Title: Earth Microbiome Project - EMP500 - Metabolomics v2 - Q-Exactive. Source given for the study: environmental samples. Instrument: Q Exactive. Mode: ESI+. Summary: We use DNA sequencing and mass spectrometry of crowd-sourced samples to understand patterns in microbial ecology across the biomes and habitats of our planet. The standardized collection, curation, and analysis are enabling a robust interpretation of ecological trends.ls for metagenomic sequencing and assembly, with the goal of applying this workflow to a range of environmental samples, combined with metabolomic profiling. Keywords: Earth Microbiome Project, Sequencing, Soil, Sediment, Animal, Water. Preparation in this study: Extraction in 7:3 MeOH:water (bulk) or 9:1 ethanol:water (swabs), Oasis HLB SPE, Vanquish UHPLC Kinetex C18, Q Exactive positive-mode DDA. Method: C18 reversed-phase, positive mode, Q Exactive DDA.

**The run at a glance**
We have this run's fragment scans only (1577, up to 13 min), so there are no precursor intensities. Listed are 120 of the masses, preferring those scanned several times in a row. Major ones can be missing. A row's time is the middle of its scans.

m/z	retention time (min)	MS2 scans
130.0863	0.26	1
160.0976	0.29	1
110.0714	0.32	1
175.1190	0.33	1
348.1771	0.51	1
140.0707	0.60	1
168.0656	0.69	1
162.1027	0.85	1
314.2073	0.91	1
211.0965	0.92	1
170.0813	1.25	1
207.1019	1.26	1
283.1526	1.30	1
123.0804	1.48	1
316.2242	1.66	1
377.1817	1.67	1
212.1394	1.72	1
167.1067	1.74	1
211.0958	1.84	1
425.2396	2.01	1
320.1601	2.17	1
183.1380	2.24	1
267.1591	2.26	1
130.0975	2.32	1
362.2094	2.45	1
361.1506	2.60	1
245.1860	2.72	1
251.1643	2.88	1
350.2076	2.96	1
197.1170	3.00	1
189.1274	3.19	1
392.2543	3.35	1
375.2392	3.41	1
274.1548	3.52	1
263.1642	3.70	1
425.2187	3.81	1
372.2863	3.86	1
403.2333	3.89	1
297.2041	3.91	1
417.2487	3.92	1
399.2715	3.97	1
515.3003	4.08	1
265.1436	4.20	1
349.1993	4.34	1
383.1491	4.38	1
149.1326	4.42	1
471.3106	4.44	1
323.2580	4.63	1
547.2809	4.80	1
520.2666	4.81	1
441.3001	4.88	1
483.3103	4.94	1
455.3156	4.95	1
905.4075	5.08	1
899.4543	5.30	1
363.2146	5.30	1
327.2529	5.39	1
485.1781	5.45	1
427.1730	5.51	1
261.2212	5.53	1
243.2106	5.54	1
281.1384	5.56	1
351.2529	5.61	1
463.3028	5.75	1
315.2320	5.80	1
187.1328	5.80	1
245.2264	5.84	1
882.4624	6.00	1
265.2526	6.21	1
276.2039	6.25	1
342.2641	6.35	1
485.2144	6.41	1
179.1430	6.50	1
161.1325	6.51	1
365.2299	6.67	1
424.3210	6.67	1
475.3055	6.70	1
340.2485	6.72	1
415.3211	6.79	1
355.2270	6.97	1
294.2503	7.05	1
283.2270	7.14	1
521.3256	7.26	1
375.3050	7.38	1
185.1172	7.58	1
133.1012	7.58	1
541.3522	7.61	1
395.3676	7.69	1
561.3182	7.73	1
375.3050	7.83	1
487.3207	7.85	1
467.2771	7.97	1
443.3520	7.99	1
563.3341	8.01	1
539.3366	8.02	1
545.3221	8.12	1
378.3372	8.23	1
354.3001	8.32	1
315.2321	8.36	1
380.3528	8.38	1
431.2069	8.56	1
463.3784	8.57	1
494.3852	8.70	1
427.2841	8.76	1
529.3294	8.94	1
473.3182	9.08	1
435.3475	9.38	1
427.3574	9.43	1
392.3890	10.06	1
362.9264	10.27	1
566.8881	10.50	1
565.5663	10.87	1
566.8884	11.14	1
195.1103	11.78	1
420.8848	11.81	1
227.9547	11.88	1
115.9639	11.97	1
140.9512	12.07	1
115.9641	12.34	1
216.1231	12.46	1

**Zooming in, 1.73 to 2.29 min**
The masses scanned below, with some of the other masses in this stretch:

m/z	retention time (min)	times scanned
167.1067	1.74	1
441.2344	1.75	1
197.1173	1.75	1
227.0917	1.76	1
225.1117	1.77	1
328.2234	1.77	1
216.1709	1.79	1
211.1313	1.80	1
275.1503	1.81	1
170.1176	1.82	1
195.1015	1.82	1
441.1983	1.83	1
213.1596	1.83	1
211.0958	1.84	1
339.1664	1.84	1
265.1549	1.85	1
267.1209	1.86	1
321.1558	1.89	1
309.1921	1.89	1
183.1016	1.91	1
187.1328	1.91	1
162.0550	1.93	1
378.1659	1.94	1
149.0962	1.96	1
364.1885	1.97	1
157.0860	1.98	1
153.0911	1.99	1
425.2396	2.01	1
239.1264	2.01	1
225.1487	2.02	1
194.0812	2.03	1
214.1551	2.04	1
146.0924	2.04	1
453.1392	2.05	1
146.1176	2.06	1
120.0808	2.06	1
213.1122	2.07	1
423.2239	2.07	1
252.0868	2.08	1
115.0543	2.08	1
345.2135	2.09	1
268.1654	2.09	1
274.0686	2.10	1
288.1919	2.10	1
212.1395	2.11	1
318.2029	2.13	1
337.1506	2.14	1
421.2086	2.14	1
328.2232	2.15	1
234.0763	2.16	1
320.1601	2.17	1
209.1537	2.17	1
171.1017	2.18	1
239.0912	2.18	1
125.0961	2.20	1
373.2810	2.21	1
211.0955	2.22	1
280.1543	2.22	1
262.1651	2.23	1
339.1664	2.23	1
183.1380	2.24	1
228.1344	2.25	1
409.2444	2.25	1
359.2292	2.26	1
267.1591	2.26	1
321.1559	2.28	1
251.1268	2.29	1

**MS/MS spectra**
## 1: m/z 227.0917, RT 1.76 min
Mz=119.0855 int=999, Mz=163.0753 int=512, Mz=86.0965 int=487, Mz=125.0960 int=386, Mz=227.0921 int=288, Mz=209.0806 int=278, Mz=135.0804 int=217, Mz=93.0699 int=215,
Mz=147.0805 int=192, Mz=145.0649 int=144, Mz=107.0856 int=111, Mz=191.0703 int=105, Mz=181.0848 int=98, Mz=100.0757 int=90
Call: Precursor loses H2O to 209.0806, 2 H2O to 191.0703, CH2O2 + H2O to 163.0753. Fragments with one fitting formula: 135.0804 C9H11O+, 125.0960 C8H13O+, 119.0855 C9H11+, 107.0856 C8H11+, 93.0699 C7H9+.

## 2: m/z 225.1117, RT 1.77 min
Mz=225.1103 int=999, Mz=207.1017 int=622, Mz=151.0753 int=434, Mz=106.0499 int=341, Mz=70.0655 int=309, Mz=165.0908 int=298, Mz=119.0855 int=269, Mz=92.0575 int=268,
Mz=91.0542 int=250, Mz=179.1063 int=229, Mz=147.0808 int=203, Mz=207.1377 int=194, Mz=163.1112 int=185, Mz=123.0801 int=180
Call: Precursor loses H2O to 207.1017, CH2O2 to 179.1063, C2H4O2 to 165.0908. Fragments with one fitting formula: 163.1112 C11H15O+, 151.0753 C9H11O2+, 119.0855 C9H11+, 91.0542 C7H7+, 70.0655 C4H8N+. Commonly read as 91.0542 (benzyl or tropylium), 70.0655 (proline immonium), though other structures fit.

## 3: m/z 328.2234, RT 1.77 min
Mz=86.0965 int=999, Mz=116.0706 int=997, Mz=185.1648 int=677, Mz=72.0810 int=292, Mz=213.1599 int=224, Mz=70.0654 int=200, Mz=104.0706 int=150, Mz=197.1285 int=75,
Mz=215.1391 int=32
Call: Assigned product ions: 185.1648 C10H21N2O+, 116.0706 C5H10NO2+, 86.0965 C5H12N+. Ion C16H30N3O4+, likely [M+H]+ of C16H29N3O4; structure open. Class: Carboxylic acids and derivatives.
Chance of each structure for C16H29N3O4 [M+H]+: Ile-Val-Pro, CCC(C)C(N)C(=O)NC(C(=O)N1CCCC1C(=O)O)C(C)C (0.10); Val-Ile-Pro, CCC(C)C(NC(=O)C(N)C(C)C)C(=O)N1CCCC1C(=O)O (0.08); Leu-Val-Pro, CC(C)CC(N)C(=O)NC(C(=O)N1CCCC1C(=O)O)C(C)C (0.06); Val-Leu-Pro, CC(C)CC(NC(=O)C(N)C(C)C)C(=O)N1CCCC1C(=O)O (0.04); other (0.72)

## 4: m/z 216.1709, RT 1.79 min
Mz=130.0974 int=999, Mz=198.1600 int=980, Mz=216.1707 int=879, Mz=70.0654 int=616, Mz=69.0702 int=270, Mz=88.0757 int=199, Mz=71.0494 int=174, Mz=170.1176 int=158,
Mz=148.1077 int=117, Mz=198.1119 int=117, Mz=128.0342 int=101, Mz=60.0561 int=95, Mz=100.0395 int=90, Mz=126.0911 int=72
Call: Assigned ions: 198.1600 C10H20N3O+, 130.0974 C5H12N3O+. Ion C10H22N3O2+, likely [M+H]+ of C10H21N3O2; structure open.

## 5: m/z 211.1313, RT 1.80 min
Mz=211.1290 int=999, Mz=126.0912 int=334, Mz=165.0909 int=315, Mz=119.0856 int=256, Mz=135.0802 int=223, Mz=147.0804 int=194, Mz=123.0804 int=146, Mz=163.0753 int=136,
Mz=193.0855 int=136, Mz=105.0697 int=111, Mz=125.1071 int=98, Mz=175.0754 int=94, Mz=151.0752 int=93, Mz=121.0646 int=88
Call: Fragments with one fitting formula: 135.0802 C9H11O+, 123.0804 C8H11O+, 121.0646 C8H9O+, 119.0856 C9H11+, 105.0697 C8H9+.

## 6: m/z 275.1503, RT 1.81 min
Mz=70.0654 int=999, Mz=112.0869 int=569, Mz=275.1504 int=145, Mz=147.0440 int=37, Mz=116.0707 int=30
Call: Assigned product ions: 112.0869 C5H10N3+, 70.0654 C4H8N+. Ion C14H19N4O2+, likely [M+H]+ of C14H18N4O2; structure open.

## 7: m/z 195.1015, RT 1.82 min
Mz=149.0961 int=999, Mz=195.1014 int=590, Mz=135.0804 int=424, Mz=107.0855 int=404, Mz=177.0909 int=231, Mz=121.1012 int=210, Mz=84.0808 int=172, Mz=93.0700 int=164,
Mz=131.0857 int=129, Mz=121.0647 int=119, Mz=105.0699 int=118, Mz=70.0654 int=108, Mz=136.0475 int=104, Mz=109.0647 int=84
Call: Precursor loses H2O to 177.0909, CH2O2 to 149.0961, C2H4O2 to 135.0804, CH2O2 + H2O to 131.0857. Fragments with one fitting formula: 149.0961 C10H13O+, 135.0804 C9H11O+, 107.0855 C8H11+, 93.0700 C7H9+, 84.0808 C5H10N+. Commonly read as 84.0808 (lysine or pipecolate immonium), though other structures fit.

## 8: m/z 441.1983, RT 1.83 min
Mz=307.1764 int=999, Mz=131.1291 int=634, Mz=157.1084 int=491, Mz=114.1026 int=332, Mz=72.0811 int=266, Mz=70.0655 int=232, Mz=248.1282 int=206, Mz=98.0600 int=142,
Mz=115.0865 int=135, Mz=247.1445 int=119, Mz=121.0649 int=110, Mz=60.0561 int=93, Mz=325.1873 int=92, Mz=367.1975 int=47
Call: Fragments with one fitting formula: 157.1084 C6H13N4O+, 131.1291 C5H15N4+, 114.1026 C5H12N3+, 72.0811 C4H10N+, 70.0655 C4H8N+. Commonly read as 70.0655 (proline immonium), though other structures fit. Candidate ion formulas, none certain: C19H29N4O8+ 0.31.

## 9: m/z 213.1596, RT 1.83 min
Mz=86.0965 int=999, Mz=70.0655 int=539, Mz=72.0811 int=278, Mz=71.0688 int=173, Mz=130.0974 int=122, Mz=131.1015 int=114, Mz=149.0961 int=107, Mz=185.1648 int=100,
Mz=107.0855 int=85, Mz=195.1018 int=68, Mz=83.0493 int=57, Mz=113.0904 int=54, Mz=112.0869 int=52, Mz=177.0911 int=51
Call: Ion formula C11H21N2O2+; adduct and structure open.

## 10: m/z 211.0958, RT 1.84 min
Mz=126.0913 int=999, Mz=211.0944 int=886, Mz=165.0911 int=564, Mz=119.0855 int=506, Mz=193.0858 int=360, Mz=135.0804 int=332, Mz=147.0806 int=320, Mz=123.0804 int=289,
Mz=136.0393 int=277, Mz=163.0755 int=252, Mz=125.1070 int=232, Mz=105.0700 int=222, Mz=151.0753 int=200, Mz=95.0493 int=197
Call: Precursor loses H2O to 193.0858, CH2O2 to 165.0911, C2H4O2 to 151.0753, CH2O2 + H2O to 147.0806. Fragments with one fitting formula: 165.0911 C10H13O2+, 135.0804 C9H11O+, 123.0804 C8H11O+, 119.0855 C9H11+, 105.0700 C8H9+.

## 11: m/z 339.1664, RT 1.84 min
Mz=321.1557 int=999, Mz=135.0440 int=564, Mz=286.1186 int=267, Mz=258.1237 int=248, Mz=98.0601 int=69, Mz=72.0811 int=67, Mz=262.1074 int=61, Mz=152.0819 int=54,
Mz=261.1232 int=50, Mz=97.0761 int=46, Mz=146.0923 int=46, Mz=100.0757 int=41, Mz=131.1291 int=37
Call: Peaks explained: 321.1557 C15H21N4O4+, 286.1186 C15H16N3O3+, 258.1237 C14H16N3O2+, 135.0440 C8H7O2+. Ion C15H23N4O5+, likely [M+H]+ of C15H22N4O5; structure open.

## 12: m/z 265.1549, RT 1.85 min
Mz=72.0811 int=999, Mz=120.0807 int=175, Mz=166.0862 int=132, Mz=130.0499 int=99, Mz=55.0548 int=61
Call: Fragment formulas: 166.0862 C9H12NO2+, 130.0499 C5H8NO3+, 120.0807 C8H10N+, 72.0811 C4H10N+, 55.0548 C4H7+. Likely Valylphenylalanine, CC(C)C(N)C(=O)NC(Cc1ccccc1)C(=O)O or a close isomer (C14H20N2O3, [M+H]+).

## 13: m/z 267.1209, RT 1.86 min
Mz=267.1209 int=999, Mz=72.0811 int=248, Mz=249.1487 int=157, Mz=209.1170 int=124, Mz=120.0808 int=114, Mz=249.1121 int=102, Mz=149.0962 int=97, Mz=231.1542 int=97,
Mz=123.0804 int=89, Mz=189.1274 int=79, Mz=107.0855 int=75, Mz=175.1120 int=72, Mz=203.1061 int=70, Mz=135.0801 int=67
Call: Fragments with one fitting formula: 149.0962 C10H13O+, 123.0804 C8H11O+, 120.0808 C8H10N+, 107.0855 C8H11+, 72.0811 C4H10N+. Commonly read as 120.0808 (phenylalanine immonium), though other structures fit.

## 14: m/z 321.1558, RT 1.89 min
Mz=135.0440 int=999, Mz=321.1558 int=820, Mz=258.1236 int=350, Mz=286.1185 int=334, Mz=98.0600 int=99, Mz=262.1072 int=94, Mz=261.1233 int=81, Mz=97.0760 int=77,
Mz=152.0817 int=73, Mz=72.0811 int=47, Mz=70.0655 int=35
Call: Comes out with scan 11, and the two masses fit one molecule, C15H22N4O5, as [M+H]+ there and [M+H-H2O]+ here. So this ion is probably C15H21N4O4+.

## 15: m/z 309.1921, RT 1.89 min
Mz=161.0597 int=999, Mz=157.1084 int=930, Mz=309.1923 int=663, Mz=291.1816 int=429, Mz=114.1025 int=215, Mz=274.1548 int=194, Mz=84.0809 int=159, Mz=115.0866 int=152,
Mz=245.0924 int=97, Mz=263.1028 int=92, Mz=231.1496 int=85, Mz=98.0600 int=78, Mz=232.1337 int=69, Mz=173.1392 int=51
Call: Peaks explained: 291.1816 C15H23N4O2+, 161.0597 C10H9O2+, 157.1084 C6H13N4O+. Ion C15H25N4O3+, likely [M+H]+ of C15H24N4O3; structure open.
Chance of each structure for C15H24N4O3 [M+H]+: COc1ccc(C(O)CC(=O)NCCCCNC(=N)N)cc1 (in silico) (0.09); COc1cccc(C(O)CC(=O)NCCCCNC(=N)N)c1 (in silico) (0.05); other (0.86)

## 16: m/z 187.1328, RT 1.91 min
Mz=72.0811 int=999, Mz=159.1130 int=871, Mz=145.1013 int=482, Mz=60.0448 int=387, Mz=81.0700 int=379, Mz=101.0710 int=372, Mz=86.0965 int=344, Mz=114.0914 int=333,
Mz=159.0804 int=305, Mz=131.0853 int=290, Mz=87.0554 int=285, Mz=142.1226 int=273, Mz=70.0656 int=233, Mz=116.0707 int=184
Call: Fragments with one fitting formula: 159.1130 C7H15N2O2+, 142.1226 C8H16NO+, 116.0707 C5H10NO2+, 114.0914 C6H12NO+, 81.0700 C6H9+.

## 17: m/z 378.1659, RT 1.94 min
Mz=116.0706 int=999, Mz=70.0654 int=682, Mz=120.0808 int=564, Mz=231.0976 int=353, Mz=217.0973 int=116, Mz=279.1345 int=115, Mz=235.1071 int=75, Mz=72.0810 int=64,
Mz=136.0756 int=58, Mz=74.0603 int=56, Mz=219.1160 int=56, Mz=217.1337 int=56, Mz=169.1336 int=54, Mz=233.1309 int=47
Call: Fragment formulas: 279.1345 C14H19N2O4+, 231.0976 C9H15N2O5+, 217.0973 C12H13N2O2+, 120.0808 C8H10N+, 116.0706 C5H10NO2+, 70.0654 C4H8N+. Tentatively Phe-Asp-Pro, NC(Cc1ccccc1)C(=O)NC(CC(=O)O)C(=O)N1CCCC1C(=O)O or a related isomer (C18H23N3O6, [M+H]+). Class: Carboxylic acids and derivatives.

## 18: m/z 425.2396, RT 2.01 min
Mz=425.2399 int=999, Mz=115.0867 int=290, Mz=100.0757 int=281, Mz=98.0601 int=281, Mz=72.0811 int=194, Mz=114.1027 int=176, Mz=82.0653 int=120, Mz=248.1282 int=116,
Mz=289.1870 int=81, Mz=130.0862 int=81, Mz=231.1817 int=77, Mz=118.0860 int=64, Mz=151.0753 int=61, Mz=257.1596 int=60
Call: Ion C20H33N4O6+, likely [M+H]+ of C20H32N4O6; structure open.

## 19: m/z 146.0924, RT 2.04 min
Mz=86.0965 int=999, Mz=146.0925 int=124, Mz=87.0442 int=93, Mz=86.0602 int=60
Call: Peaks explained: 87.0442 C4H7O2+, 86.0602 C4H8NO+. Ion formula C5H12N3O2+; adduct and structure open.

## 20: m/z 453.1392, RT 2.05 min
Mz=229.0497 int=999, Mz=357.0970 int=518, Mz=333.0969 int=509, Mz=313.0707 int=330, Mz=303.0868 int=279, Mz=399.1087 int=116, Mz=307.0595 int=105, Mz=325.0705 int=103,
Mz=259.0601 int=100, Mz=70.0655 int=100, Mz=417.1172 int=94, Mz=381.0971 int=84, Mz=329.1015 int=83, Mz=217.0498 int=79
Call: Assigned product ions: 357.0970 C19H17O7+, 229.0497 C13H9O4+. Ion C21H25O11+, likely [M+H]+ of C21H24O11; structure open.

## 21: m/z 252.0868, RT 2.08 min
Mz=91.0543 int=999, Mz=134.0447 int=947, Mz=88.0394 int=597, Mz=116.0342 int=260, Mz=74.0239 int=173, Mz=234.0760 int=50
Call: Marker ions: 91.0543 benzyl/tropylium. Phenylacetylaspartic acid, C12H13NO5, [M+H]+, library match (level 2). SMILES O=C(O)CC(NC(=O)Cc1ccccc1)C(=O)O No standard was run, so an isomer is possible. Belongs to Organic acids and derivatives > Carboxylic acids and derivatives.

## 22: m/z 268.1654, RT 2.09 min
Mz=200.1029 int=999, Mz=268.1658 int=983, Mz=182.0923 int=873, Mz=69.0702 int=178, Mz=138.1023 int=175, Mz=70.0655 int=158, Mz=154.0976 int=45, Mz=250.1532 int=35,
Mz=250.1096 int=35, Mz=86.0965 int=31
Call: Fragment formulas: 200.1029 C8H14N3O3+, 182.0923 C8H12N3O2+, 138.1023 C7H12N3+, 69.0702 C5H9+. Ion formula C13H22N3O3+; adduct and structure open.

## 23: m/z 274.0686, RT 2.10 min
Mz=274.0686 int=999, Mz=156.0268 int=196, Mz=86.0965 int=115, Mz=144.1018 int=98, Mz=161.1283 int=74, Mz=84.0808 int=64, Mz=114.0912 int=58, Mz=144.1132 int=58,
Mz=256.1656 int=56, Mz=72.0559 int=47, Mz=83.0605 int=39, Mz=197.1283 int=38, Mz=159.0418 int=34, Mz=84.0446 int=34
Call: Comes out with scan 21, and the two masses fit one molecule, C12H13NO5, as [M+H]+ there and [M+Na]+ here. So this ion is probably C12H13NNaO5+.

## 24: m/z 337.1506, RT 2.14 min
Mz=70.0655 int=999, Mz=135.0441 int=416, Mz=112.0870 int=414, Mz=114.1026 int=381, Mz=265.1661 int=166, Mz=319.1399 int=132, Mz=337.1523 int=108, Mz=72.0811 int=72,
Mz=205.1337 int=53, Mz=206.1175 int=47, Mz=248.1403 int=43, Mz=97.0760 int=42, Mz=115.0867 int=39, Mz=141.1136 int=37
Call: Fragment formulas: 135.0441 C8H7O2+, 70.0655 C4H8N+. Tentative composition C15H21N4O5+.

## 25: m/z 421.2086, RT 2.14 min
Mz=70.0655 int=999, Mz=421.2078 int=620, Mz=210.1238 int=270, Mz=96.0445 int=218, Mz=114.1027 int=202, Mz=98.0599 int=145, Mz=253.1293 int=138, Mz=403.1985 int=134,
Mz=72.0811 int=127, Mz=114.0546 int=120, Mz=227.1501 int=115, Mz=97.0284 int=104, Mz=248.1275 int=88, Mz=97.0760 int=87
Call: Assigned product ions: 210.1238 C10H16N3O2+, 96.0445 C5H6NO+, 70.0655 C4H8N+. Ion formula C20H29N4O6+; adduct and structure open.

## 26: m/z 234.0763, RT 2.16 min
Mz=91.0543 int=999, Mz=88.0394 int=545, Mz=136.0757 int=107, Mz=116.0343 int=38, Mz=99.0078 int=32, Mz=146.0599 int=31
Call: Assigned product ions: 91.0543 C7H7+, 88.0394 C3H6NO2+. [M+H-H2O]+ of C12H13NO5; best candidate, uncertain: Phenylacetylaspartic acid, O=C(O)CC(NC(=O)Cc1ccccc1)C(=O)O. Class: Carboxylic acids and derivatives.
Chance of each structure for C12H13NO5 [M+H-H2O]+: Phenylacetylaspartic acid, O=C(O)CC(NC(=O)Cc1ccccc1)C(=O)O (0.69); other (0.31)

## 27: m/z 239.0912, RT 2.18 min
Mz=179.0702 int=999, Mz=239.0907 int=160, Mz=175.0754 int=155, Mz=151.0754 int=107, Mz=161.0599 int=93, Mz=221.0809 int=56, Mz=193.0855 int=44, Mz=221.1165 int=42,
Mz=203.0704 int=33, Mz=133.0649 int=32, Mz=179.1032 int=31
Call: Assigned ions: 179.0702 C10H11O3+, 175.0754 C11H11O2+, 161.0599 C10H9O2+, 151.0754 C9H11O2+. Ion C12H15O5+, likely [M+H]+ of C12H14O5; structure open.

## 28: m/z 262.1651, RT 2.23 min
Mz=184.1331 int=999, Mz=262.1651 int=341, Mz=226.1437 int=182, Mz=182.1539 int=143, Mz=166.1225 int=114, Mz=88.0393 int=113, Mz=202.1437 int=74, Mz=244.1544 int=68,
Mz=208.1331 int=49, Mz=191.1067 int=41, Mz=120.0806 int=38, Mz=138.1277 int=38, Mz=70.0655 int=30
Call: Assigned ions: 226.1437 C12H20NO3+, 184.1331 C10H18NO2+. Ion formula C12H24NO5+; adduct and structure open.

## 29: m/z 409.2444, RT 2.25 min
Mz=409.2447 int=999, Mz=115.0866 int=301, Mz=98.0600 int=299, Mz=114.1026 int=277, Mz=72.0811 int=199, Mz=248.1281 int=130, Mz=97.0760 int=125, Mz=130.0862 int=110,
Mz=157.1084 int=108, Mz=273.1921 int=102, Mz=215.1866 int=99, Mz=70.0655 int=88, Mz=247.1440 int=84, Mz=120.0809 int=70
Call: Ion C20H33N4O5+, likely [M+H]+ of C20H32N4O5; structure open.

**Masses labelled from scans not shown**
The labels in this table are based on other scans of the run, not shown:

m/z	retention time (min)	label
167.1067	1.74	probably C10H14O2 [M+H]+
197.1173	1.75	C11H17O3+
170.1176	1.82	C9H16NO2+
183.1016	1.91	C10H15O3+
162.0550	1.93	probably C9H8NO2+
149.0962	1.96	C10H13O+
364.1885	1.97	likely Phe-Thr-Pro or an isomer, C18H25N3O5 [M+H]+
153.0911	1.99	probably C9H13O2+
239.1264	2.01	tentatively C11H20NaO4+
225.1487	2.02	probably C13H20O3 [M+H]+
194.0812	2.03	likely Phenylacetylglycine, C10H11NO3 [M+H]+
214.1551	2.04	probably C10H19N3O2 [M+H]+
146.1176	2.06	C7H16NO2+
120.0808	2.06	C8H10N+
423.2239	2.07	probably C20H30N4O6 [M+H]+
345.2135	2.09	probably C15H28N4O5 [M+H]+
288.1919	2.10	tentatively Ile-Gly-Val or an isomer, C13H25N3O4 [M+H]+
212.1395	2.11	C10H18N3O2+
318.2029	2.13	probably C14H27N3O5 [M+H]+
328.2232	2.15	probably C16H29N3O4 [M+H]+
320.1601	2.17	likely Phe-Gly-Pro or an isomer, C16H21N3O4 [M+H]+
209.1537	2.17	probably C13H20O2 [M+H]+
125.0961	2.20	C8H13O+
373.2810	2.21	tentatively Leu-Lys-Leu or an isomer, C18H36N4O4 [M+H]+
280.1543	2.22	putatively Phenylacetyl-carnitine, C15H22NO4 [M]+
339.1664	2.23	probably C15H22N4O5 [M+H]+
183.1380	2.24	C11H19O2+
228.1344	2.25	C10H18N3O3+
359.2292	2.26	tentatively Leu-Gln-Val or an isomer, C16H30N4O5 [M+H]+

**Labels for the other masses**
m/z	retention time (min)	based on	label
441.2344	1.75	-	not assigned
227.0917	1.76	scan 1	not assigned
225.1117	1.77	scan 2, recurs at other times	not assigned (perhaps background, or a peak's tail)
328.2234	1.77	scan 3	probably C16H29N3O4 [M+H]+
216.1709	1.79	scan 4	probably C10H21N3O2 [M+H]+
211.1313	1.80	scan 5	not assigned
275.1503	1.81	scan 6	probably C14H18N4O2 [M+H]+
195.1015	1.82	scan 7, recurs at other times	not assigned (perhaps background, or a peak's tail)
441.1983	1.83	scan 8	not assigned
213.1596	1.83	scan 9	C11H21N2O2+
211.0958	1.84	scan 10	not assigned
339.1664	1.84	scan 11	probably C15H22N4O5 [M+H]+
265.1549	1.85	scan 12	likely Valylphenylalanine or an isomer, C14H20N2O3 [M+H]+
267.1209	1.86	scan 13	not assigned
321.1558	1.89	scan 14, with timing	probably [M+H-H2O]+ of the molecule that gives 339.1664 (C15H22N4O5)
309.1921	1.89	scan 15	probably C15H24N4O3 [M+H]+
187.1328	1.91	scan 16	not assigned
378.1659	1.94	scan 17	tentatively Phe-Asp-Pro or an isomer, C18H23N3O6 [M+H]+
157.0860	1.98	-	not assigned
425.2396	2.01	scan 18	probably C20H32N4O6 [M+H]+
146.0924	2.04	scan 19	probably C5H12N3O2+
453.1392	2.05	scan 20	probably C21H24O11 [M+H]+
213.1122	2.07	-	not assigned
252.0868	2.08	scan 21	putatively Phenylacetylaspartic acid, C12H13NO5 [M+H]+
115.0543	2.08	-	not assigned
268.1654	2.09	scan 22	C13H22N3O3+
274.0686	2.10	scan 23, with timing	probably [M+Na]+ of the molecule that gives 252.0868 (putatively Phenylacetylaspartic acid)
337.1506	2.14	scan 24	tentatively C15H21N4O5+
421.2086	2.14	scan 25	C20H29N4O6+
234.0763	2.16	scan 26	tentatively Phenylacetylaspartic acid, C12H13NO5 [M+H-H2O]+
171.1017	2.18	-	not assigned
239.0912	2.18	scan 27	probably C12H14O5 [M+H]+
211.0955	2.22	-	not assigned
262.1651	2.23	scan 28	C12H24NO5+
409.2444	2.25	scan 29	probably C20H32N4O5 [M+H]+
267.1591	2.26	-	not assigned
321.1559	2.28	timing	probably [M+H-H2O]+ of the molecule that gives 339.1664 (C15H22N4O5)
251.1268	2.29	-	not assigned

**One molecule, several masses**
- At 1.84 min, 2 masses probably come from one molecule, C15H22N4O5: 339.1664 [M+H]+ and 321.1558 [M+H-H2O]+.
- At 2.08 min, 2 masses probably come from one molecule, putatively Phenylacetylaspartic acid (C12H13NO5): 252.0868 [M+H]+ and 274.0686 [M+Na]+.
- At 2.23 min, 2 masses probably come from one molecule, C15H22N4O5: 339.1664 [M+H]+ and 321.1559 [M+H-H2O]+.